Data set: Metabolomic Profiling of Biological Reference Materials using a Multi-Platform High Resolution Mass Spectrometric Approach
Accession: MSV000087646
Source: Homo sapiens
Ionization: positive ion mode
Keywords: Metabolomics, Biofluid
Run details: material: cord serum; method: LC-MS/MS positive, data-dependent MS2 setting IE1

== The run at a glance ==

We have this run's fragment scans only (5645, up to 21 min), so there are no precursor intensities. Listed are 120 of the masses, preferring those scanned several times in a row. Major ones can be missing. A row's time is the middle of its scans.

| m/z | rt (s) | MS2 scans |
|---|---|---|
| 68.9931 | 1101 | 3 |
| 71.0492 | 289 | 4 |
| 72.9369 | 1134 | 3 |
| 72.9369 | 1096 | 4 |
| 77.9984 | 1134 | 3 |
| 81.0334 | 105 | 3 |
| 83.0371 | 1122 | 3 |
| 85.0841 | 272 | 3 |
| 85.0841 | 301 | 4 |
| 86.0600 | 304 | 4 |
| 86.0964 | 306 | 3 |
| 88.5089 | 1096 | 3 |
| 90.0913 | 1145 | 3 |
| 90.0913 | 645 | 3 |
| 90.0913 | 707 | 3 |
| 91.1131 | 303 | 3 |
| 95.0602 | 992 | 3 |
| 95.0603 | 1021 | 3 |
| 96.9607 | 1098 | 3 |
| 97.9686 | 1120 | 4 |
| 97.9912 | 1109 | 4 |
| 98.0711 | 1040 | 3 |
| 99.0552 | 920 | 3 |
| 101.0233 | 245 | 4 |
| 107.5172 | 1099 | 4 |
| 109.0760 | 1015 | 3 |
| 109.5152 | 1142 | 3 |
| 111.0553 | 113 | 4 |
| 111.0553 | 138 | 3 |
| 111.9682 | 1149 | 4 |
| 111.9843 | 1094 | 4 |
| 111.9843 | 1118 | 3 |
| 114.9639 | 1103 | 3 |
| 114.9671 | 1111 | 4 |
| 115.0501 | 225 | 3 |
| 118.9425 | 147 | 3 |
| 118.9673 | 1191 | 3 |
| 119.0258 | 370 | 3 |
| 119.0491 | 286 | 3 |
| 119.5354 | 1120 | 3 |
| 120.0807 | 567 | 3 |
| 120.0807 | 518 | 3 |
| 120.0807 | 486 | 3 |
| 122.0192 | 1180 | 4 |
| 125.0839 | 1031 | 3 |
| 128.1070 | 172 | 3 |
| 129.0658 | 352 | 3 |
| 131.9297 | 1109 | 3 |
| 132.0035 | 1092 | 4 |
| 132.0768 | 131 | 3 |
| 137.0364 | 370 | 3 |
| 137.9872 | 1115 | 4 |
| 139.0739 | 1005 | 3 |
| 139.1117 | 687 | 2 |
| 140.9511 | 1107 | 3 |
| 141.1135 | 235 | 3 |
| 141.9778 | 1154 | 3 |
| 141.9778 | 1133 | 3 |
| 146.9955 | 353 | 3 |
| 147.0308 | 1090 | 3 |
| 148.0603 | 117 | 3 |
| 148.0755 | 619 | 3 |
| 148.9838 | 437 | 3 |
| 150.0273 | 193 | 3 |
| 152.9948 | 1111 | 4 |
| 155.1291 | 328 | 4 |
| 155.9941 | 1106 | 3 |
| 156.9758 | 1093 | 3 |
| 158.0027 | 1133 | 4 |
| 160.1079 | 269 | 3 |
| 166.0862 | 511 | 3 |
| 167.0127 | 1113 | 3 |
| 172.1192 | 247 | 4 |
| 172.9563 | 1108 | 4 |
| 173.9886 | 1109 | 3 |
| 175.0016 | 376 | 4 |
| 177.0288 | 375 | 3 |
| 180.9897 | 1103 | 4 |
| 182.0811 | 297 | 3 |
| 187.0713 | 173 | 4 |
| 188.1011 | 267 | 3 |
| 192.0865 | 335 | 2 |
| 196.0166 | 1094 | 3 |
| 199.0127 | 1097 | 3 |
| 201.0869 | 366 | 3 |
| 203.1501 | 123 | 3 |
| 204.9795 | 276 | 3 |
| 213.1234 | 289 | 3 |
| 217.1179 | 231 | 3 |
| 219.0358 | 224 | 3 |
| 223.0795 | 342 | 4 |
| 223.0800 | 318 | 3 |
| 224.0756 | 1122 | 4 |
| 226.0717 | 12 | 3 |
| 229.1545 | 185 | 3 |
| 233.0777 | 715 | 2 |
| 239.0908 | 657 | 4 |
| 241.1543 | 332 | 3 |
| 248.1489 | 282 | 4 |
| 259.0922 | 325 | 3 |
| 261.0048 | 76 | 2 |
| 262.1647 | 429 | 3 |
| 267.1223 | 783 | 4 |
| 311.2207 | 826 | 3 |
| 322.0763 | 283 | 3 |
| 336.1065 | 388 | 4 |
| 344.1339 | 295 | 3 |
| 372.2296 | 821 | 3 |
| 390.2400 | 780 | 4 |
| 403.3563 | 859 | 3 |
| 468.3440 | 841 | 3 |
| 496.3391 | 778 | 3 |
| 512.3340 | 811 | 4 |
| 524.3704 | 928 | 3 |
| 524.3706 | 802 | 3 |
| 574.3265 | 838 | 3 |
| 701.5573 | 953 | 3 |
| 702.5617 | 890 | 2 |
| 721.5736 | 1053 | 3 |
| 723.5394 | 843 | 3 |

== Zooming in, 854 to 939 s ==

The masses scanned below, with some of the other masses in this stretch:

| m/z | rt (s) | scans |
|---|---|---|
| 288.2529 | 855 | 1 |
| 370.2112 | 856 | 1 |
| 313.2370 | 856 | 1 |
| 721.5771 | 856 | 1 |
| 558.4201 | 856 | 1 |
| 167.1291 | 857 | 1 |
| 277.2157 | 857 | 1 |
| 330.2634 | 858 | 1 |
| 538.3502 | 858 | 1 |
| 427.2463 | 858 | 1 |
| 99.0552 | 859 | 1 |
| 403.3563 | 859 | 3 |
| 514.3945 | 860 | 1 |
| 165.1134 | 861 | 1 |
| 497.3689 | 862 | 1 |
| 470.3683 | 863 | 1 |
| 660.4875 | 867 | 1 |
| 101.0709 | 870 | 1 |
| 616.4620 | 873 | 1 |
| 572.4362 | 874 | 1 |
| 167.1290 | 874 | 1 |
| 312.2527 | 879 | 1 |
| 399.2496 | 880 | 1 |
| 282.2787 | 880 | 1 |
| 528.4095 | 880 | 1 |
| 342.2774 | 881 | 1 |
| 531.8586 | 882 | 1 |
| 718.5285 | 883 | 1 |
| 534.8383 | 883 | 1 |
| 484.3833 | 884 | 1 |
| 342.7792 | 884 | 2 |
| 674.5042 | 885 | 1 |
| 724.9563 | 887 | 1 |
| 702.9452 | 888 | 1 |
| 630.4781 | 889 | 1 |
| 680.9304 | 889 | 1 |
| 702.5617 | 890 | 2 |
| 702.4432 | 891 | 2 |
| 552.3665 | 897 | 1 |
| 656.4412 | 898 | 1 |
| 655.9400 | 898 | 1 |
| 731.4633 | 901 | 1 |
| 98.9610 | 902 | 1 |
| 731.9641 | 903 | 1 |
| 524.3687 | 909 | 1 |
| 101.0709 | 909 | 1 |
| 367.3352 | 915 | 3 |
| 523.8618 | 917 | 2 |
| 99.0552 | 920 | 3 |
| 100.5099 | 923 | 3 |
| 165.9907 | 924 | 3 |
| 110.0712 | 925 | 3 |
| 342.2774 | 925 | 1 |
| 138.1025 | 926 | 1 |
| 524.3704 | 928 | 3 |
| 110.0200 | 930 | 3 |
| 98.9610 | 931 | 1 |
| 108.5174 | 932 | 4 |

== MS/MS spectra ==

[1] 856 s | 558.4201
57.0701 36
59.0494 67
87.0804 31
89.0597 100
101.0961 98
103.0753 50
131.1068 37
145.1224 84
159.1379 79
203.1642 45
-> Ion C27H60NO10+, likely [M+NH4]+ of C27H56O10; structure open. Estimated probability 0.91. Likely class: Organooxygen compounds.
Assigned peaks:
m/z 203.1642 C11H23O3+
m/z 159.1379 C9H19O2+
m/z 145.1224 C8H17O2+
m/z 131.1068 C7H15O2+
m/z 103.0753 C5H11O2+
m/z 101.0961 C6H13O+
m/z 89.0597 C4H9O2+
m/z 87.0804 C5H11O+
m/z 59.0494 C3H7O+
m/z 57.0701 C4H9+
Ranked candidates for C27H56O10 [M+NH4]+:
CCCCCOCCOCCOCCOCCOCCOCCOCCOCCOCCOCCCC 0.10
CCCCOCCCOCCOCCOCCOCCOCCOCCOCCOCCOCCCC (in silico) 0.03
other 0.87

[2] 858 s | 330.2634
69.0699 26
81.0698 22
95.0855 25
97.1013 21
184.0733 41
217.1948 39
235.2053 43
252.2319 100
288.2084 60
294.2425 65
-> Mass differences fit 2 H2O to 294.2425. Fragments with one fitting formula: 97.1013 C7H13+, 95.0855 C7H11+, 81.0698 C6H9+, 69.0699 C5H9+.

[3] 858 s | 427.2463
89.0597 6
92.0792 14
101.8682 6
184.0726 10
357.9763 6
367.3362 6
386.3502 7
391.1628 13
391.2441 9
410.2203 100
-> Formula candidates: C20H36N4O4P+, score 0.10. Mass differences fit NH3 to 410.2203. Fragments with one fitting formula: 89.0597 C4H9O2+.

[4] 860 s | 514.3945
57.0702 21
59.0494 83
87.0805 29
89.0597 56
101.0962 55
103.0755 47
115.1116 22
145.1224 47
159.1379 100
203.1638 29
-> Tentative composition C25H56NO9+. Estimated probability 0.58.
Assigned peaks:
m/z 203.1638 C11H23O3+
m/z 159.1379 C9H19O2+
m/z 145.1224 C8H17O2+
m/z 115.1116 C7H15O+
m/z 103.0755 C5H11O2+
m/z 101.0962 C6H13O+
m/z 89.0597 C4H9O2+
m/z 87.0805 C5H11O+
m/z 59.0494 C3H7O+
m/z 57.0702 C4H9+

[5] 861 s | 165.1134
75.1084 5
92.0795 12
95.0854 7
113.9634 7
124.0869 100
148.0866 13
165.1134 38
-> The ion is C8H13N4+. Estimated probability 0.98.
Assigned peaks:
m/z 165.1134 C8H13N4+ precursor
m/z 148.0866 C8H10N3+ loss of NH3
m/z 124.0869 C6H10N3+ loss of C2H3N

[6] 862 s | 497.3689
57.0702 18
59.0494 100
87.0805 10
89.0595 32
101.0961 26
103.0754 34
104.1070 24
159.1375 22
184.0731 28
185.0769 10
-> Formula candidates: C24H54N2O6P+, score 0.29; C26H49N4O5+, score 0.13. Fragments with one fitting formula: 104.1070 C5H14NO+, 103.0754 C5H11O2+, 101.0961 C6H13O+, 89.0595 C4H9O2+, 87.0805 C5H11O+, 59.0494 C3H7O+, 57.0702 C4H9+. Commonly read as 104.1070 (choline), 89.0595 (polyethylene glycol unit), though other structures fit.

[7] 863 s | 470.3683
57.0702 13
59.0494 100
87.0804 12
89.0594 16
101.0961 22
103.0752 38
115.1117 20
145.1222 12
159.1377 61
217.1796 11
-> Ion C23H52NO8+, likely [M+NH4]+ of C23H48O8; structure open. Estimated probability 0.96. Likely class: Organooxygen compounds.
Assigned peaks:
m/z 217.1796 C12H25O3+
m/z 159.1377 C9H19O2+
m/z 145.1222 C8H17O2+
m/z 115.1117 C7H15O+
m/z 103.0752 C5H11O2+
m/z 101.0961 C6H13O+
m/z 89.0594 C4H9O2+
m/z 87.0804 C5H11O+
m/z 59.0494 C3H7O+
m/z 57.0702 C4H9+
Ranked candidates for C23H48O8 [M+NH4]+:
CCCCOCCCOCCOCCOCCOCCOCCOCCOCCCC (in silico) 0.08
CCCCCOCCOCCOCCOCCOCCOCCOCCOCCCC 0.04
other 0.88

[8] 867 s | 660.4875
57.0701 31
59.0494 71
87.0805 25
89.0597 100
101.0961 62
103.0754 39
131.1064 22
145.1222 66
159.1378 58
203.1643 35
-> Ion C32H70NO12+, likely [M+NH4]+ of C32H66O12; structure open. Estimated probability 0.98. Likely class: Organooxygen compounds.
Assigned peaks:
m/z 203.1643 C11H23O3+
m/z 159.1378 C9H19O2+
m/z 145.1222 C8H17O2+
m/z 131.1064 C7H15O2+
m/z 103.0754 C5H11O2+
m/z 101.0961 C6H13O+
m/z 89.0597 C4H9O2+
m/z 87.0805 C5H11O+
m/z 59.0494 C3H7O+
m/z 57.0701 C4H9+

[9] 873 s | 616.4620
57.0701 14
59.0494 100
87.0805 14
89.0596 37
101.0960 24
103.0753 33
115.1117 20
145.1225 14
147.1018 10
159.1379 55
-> [M+NH4]+ of C30H62O11; a weak lead is CCCCCCCCCCOCCOCCOCCOCCOCCOCCOCCOCCOCCOCCO or something close to it. Estimated probability 0.51. Likely class: Organooxygen compounds.
Assigned peaks:
m/z 159.1379 C9H19O2+
m/z 147.1018 C7H15O3+
m/z 145.1225 C8H17O2+
m/z 115.1117 C7H15O+
m/z 103.0753 C5H11O2+
m/z 101.0960 C6H13O+
m/z 89.0596 C4H9O2+
m/z 87.0805 C5H11O+
m/z 59.0494 C3H7O+
m/z 57.0701 C4H9+

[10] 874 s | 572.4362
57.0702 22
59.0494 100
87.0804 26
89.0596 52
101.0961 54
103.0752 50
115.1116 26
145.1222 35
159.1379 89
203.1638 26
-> Ion C28H62NO10+, likely [M+NH4]+ of C28H58O10; structure open. Estimated probability 0.97. Likely class: Organooxygen compounds.
Assigned peaks:
m/z 203.1638 C11H23O3+
m/z 159.1379 C9H19O2+
m/z 145.1222 C8H17O2+
m/z 115.1116 C7H15O+
m/z 103.0752 C5H11O2+
m/z 101.0961 C6H13O+
m/z 89.0596 C4H9O2+
m/z 87.0804 C5H11O+
m/z 59.0494 C3H7O+
m/z 57.0702 C4H9+

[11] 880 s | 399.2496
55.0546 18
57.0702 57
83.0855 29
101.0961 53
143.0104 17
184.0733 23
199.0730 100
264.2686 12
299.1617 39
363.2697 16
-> C18H39O7P, seen as [M+H]+; assigned to Tri(butoxyethyl)phosphate, CCCCOCCOP(=O)(OCCOCCCC)OCCOCCCC. Estimated probability 0.96. Likely class: Organic phosphoric acids and derivatives.
Assigned peaks:
m/z 299.1617 C12H28O6P+ loss of C6H12O
m/z 199.0730 C6H16O5P+
m/z 143.0104 C2H8O5P+
m/z 101.0961 C6H13O+
m/z 83.0855 C6H11+
m/z 57.0702 C4H9+
m/z 55.0546 C4H7+
Ranked candidates for C18H39O7P [M+H]+:
Tri(butoxyethyl)phosphate, CCCCOCCOP(=O)(OCCOCCCC)OCCOCCCC 0.96
other 0.04

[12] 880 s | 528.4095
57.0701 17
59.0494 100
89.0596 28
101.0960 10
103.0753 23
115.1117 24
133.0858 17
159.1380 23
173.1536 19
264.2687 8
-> Ion C26H58NO9+, likely [M+NH4]+ of C26H54O9; structure open. Estimated probability 0.87. Likely class: Organooxygen compounds.
Assigned peaks:
m/z 264.2687 C18H34N+
m/z 173.1536 C10H21O2+
m/z 159.1380 C9H19O2+
m/z 133.0858 C6H13O3+
m/z 115.1117 C7H15O+
m/z 103.0753 C5H11O2+
m/z 101.0960 C6H13O+
m/z 89.0596 C4H9O2+
m/z 59.0494 C3H7O+
m/z 57.0701 C4H9+

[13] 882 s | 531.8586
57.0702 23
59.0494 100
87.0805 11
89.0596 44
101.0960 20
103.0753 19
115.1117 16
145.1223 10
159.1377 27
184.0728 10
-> Fragments with one fitting formula: 159.1377 C9H19O2+, 145.1223 C8H17O2+, 115.1117 C7H15O+, 103.0753 C5H11O2+, 101.0960 C6H13O+, 89.0596 C4H9O2+, 87.0805 C5H11O+, 59.0494 C3H7O+, 57.0702 C4H9+. Commonly read as 89.0596 (polyethylene glycol unit), though other structures fit.

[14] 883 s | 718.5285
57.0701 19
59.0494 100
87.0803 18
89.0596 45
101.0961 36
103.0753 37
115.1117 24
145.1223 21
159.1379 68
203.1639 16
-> Ion C35H76NO13+, likely [M+NH4]+ of C35H72O13; structure open. Estimated probability 0.95. Likely class: Organooxygen compounds.
Assigned peaks:
m/z 203.1639 C11H23O3+
m/z 159.1379 C9H19O2+
m/z 145.1223 C8H17O2+
m/z 115.1117 C7H15O+
m/z 103.0753 C5H11O2+
m/z 101.0961 C6H13O+
m/z 89.0596 C4H9O2+
m/z 87.0803 C5H11O+
m/z 59.0494 C3H7O+
m/z 57.0701 C4H9+

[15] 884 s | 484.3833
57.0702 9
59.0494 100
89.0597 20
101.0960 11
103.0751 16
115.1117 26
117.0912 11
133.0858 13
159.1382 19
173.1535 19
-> Tentative composition C24H54NO8+. Estimated probability 0.52.
Assigned peaks:
m/z 173.1535 C10H21O2+
m/z 159.1382 C9H19O2+
m/z 133.0858 C6H13O3+
m/z 117.0912 C6H13O2+
m/z 115.1117 C7H15O+
m/z 103.0751 C5H11O2+
m/z 101.0960 C6H13O+
m/z 89.0597 C4H9O2+
m/z 59.0494 C3H7O+
m/z 57.0702 C4H9+

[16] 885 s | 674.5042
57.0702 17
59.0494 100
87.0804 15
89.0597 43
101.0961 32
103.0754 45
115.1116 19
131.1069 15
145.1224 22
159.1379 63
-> Ion C33H72NO12+, likely [M+NH4]+ of C33H68O12; structure open. Estimated probability 0.92. Likely class: Organooxygen compounds.
Assigned peaks:
m/z 159.1379 C9H19O2+
m/z 145.1224 C8H17O2+
m/z 131.1069 C7H15O2+
m/z 115.1116 C7H15O+
m/z 103.0754 C5H11O2+
m/z 101.0961 C6H13O+
m/z 89.0597 C4H9O2+
m/z 87.0804 C5H11O+
m/z 59.0494 C3H7O+
m/z 57.0702 C4H9+

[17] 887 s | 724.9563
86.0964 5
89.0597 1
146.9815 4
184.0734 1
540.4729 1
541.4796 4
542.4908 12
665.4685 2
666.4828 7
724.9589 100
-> Fragments with one fitting formula: 89.0597 C4H9O2+, 86.0964 C5H12N+.

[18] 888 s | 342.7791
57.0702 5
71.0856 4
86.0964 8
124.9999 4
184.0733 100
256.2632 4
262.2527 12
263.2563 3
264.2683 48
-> Fragments with one fitting formula: 86.0964 C5H12N+, 57.0702 C4H9+.

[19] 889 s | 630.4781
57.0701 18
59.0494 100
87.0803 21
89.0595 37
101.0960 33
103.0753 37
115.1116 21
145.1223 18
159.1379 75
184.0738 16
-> Ion C31H68NO11+, likely [M+NH4]+ of C31H64O11; structure open. Estimated probability 0.95. Likely class: Organooxygen compounds.
Assigned peaks:
m/z 159.1379 C9H19O2+
m/z 145.1223 C8H17O2+
m/z 115.1116 C7H15O+
m/z 103.0753 C5H11O2+
m/z 101.0960 C6H13O+
m/z 89.0595 C4H9O2+
m/z 87.0803 C5H11O+
m/z 59.0494 C3H7O+
m/z 57.0701 C4H9+

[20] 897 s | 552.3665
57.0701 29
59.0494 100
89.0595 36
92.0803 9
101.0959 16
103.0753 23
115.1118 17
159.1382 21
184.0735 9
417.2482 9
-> Formula candidates: C27H55NO8P+, score 0.42. Fragments with one fitting formula: 159.1382 C9H19O2+, 115.1118 C7H15O+, 103.0753 C5H11O2+, 101.0959 C6H13O+, 89.0595 C4H9O2+, 59.0494 C3H7O+, 57.0701 C4H9+. Commonly read as 89.0595 (polyethylene glycol unit), though other structures fit.

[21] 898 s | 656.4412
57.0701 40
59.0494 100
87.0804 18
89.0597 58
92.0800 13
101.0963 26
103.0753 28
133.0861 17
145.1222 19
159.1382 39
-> Fragments with one fitting formula: 159.1382 C9H19O2+, 145.1222 C8H17O2+, 133.0861 C6H13O3+, 103.0753 C5H11O2+, 101.0963 C6H13O+, 89.0597 C4H9O2+, 87.0804 C5H11O+, 59.0494 C3H7O+, 57.0701 C4H9+. Commonly read as 133.0861 (polyethylene glycol unit), 89.0597 (polyethylene glycol unit), though other structures fit.

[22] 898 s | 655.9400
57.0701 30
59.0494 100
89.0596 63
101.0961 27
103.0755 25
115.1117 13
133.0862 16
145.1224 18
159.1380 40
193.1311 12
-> Fragments with one fitting formula: 159.1380 C9H19O2+, 145.1224 C8H17O2+, 133.0862 C6H13O3+, 115.1117 C7H15O+, 103.0755 C5H11O2+, 101.0961 C6H13O+, 89.0596 C4H9O2+, 59.0494 C3H7O+, 57.0701 C4H9+. Commonly read as 133.0862 (polyethylene glycol unit), 89.0596 (polyethylene glycol unit), though other structures fit.

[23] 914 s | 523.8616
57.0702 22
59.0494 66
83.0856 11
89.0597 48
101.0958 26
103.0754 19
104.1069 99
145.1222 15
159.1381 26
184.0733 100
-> Fragments with one fitting formula: 159.1381 C9H19O2+, 145.1222 C8H17O2+, 104.1069 C5H14NO+, 103.0754 C5H11O2+, 101.0958 C6H13O+, 89.0597 C4H9O2+, 83.0856 C6H11+, 59.0494 C3H7O+, 57.0702 C4H9+. Commonly read as 104.1069 (choline), 89.0597 (polyethylene glycol unit), though other structures fit.

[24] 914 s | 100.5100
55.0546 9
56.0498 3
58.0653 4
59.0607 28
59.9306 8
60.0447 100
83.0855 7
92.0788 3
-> Unassigned.

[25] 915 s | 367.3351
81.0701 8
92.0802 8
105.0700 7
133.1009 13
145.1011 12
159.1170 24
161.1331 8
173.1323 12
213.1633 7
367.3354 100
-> Ion C27H43+, likely [M+H-2H2O]+ of C27H46O2; structure open. Estimated probability 0.91. Likely class: Steroids and steroid derivatives.
Assigned peaks:
m/z 367.3354 C27H43+ precursor
m/z 213.1633 C16H21+ loss of C11H22
m/z 173.1323 C13H17+ loss of C14H26
m/z 161.1331 C12H17+
m/z 159.1170 C12H15+
m/z 145.1011 C11H13+
m/z 133.1009 C10H13+
m/z 105.0700 C8H9+
m/z 81.0701 C6H9+

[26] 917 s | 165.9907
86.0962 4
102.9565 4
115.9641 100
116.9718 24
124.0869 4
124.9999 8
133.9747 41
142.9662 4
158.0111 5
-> Likely inorganic or metal-containing ion. Estimated probability 0.80.

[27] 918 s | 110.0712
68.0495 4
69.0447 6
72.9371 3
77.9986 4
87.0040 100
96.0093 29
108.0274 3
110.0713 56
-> Tentative composition C5H8N3+. A better scan would help confirm this. Much of the strong signal is not assigned to this ion.

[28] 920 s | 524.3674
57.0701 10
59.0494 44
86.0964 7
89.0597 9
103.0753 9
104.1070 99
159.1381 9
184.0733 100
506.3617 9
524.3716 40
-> The ion is C26H55NO7P+. Estimated probability 1.00. Likely class: Glycerophospholipids.
Assigned peaks:
m/z 524.3716 C26H55NO7P+ precursor
m/z 506.3617 C26H53NO6P+ loss of H2O
m/z 184.0733 C5H15NO4P+
m/z 159.1381 C9H19O2+
m/z 104.1070 C5H14NO+
m/z 103.0753 C5H11O2+
m/z 86.0964 C5H12N+
m/z 59.0494 C3H7O+
m/z 57.0701 C4H9+

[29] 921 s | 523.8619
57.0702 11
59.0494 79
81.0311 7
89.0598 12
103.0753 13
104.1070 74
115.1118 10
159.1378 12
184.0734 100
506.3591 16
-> Fragments with one fitting formula: 159.1378 C9H19O2+, 115.1118 C7H15O+, 104.1070 C5H14NO+, 103.0753 C5H11O2+, 89.0598 C4H9O2+, 59.0494 C3H7O+, 57.0702 C4H9+. Commonly read as 104.1070 (choline), though other structures fit.

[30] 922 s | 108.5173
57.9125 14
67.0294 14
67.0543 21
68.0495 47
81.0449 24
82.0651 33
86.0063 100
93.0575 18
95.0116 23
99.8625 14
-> No annotation.

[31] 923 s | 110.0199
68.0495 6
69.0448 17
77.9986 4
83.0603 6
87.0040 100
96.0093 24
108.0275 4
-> Likely inorganic or metal-containing ion. A better scan would help confirm this. Estimated probability 0.90.

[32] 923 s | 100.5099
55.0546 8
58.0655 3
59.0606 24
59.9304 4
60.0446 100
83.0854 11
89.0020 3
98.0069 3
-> No confident match or formula.

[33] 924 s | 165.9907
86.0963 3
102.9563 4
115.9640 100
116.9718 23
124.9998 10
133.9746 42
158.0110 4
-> Likely inorganic or metal-containing ion. Estimated probability 0.80.

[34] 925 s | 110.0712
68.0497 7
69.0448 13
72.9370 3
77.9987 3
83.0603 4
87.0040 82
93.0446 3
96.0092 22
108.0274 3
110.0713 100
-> Ion C5H8N3+, likely [M+H]+ of C5H7N3; structure open.

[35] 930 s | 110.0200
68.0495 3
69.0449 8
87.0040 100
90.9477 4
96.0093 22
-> Likely inorganic or metal-containing ion. A better scan would help confirm this. Estimated probability 0.90.

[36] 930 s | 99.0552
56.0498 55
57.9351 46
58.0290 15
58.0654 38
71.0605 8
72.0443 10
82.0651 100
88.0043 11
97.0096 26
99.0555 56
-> Ion C4H7N2O+, likely [M+H]+ of C4H6N2O; structure open.

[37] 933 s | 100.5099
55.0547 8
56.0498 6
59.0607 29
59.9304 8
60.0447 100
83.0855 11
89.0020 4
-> Unknown.

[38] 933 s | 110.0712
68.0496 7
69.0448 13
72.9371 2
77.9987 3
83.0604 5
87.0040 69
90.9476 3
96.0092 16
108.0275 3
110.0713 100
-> Ion C5H8N3+, likely [M+H]+ of C5H7N3; structure open.

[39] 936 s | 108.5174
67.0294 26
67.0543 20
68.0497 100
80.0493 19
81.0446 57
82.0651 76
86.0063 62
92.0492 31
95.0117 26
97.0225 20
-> Not annotated.

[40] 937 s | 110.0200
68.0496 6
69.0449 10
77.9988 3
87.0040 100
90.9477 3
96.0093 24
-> Likely inorganic or metal-containing ion. A better scan would help confirm this. Estimated probability 0.90.

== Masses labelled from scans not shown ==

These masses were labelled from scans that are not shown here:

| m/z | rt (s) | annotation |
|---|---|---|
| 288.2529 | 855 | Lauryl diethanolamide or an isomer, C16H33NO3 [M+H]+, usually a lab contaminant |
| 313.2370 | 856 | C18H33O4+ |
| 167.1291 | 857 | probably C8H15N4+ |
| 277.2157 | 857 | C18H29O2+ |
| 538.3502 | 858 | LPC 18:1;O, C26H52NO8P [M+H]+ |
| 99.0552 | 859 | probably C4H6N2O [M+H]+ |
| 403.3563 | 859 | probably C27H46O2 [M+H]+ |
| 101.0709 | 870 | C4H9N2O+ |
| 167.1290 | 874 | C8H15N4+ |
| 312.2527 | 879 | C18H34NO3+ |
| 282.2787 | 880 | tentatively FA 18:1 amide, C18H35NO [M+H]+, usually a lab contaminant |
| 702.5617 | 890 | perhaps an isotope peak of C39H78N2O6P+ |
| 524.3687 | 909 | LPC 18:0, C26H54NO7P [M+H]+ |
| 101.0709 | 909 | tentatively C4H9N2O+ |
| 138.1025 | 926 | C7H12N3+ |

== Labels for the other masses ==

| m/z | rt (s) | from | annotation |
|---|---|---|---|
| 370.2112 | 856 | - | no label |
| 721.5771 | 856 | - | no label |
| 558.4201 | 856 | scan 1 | probably C27H56O10 [M+NH4]+ |
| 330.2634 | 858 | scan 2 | no label |
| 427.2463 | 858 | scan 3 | no label |
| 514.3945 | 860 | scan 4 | tentatively C25H56NO9+ |
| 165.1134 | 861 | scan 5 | C8H13N4+ |
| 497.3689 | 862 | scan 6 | no label |
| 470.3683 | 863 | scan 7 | probably C23H48O8 [M+NH4]+ |
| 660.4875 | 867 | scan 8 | probably C32H66O12 [M+NH4]+, in a PEG-type series, so probably a contaminant |
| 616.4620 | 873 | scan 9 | tentatively CCCCCCCCCCOCCOCCOCCOCCOCCOCCOCCOCCOCCOCCO or an isomer, C30H62O11 [M+NH4]+, usually a lab contaminant |
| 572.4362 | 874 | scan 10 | probably C28H58O10 [M+NH4]+, in a PEG-type series, so probably a contaminant |
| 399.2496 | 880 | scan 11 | Tri(butoxyethyl)phosphate, C18H39O7P [M+H]+, usually a lab contaminant |
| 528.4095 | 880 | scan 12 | probably C26H54O9 [M+NH4]+, in a PEG-type series, so probably a contaminant |
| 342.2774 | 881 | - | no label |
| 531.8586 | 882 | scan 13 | no label |
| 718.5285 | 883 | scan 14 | probably C35H72O13 [M+NH4]+ |
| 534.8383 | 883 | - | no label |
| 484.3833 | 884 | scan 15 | tentatively C24H54NO8+, in a PEG-type series, so probably a contaminant |
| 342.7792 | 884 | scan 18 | no label |
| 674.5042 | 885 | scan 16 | probably C33H68O12 [M+NH4]+ |
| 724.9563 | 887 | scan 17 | no label |
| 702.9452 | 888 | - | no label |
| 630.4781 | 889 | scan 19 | probably C31H64O11 [M+NH4]+ |
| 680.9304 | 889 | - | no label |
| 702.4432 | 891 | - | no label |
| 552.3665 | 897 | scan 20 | no label |
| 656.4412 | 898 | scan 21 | no label |
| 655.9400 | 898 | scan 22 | no label |
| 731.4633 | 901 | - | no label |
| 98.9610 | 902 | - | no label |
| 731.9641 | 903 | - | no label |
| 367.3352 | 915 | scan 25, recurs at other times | probably C27H46O2 [M+H-2H2O]+ (perhaps background, or a peak's tail) |
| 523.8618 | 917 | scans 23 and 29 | no label |
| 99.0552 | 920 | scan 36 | probably C4H6N2O [M+H]+ |
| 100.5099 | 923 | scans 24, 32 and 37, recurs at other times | no label (perhaps background, or a peak's tail) |
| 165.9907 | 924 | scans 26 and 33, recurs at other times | probably an inorganic or metal-containing ion (perhaps background, or a peak's tail) |
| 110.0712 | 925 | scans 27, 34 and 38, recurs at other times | probably C5H7N3 [M+H]+ (perhaps background, or a peak's tail) |
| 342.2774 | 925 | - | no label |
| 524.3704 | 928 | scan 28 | C26H55NO7P+ |
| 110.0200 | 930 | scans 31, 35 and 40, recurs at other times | probably an inorganic or metal-containing ion (perhaps background, or a peak's tail) |
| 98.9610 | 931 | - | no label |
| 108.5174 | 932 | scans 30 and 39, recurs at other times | no label (perhaps background, or a peak's tail) |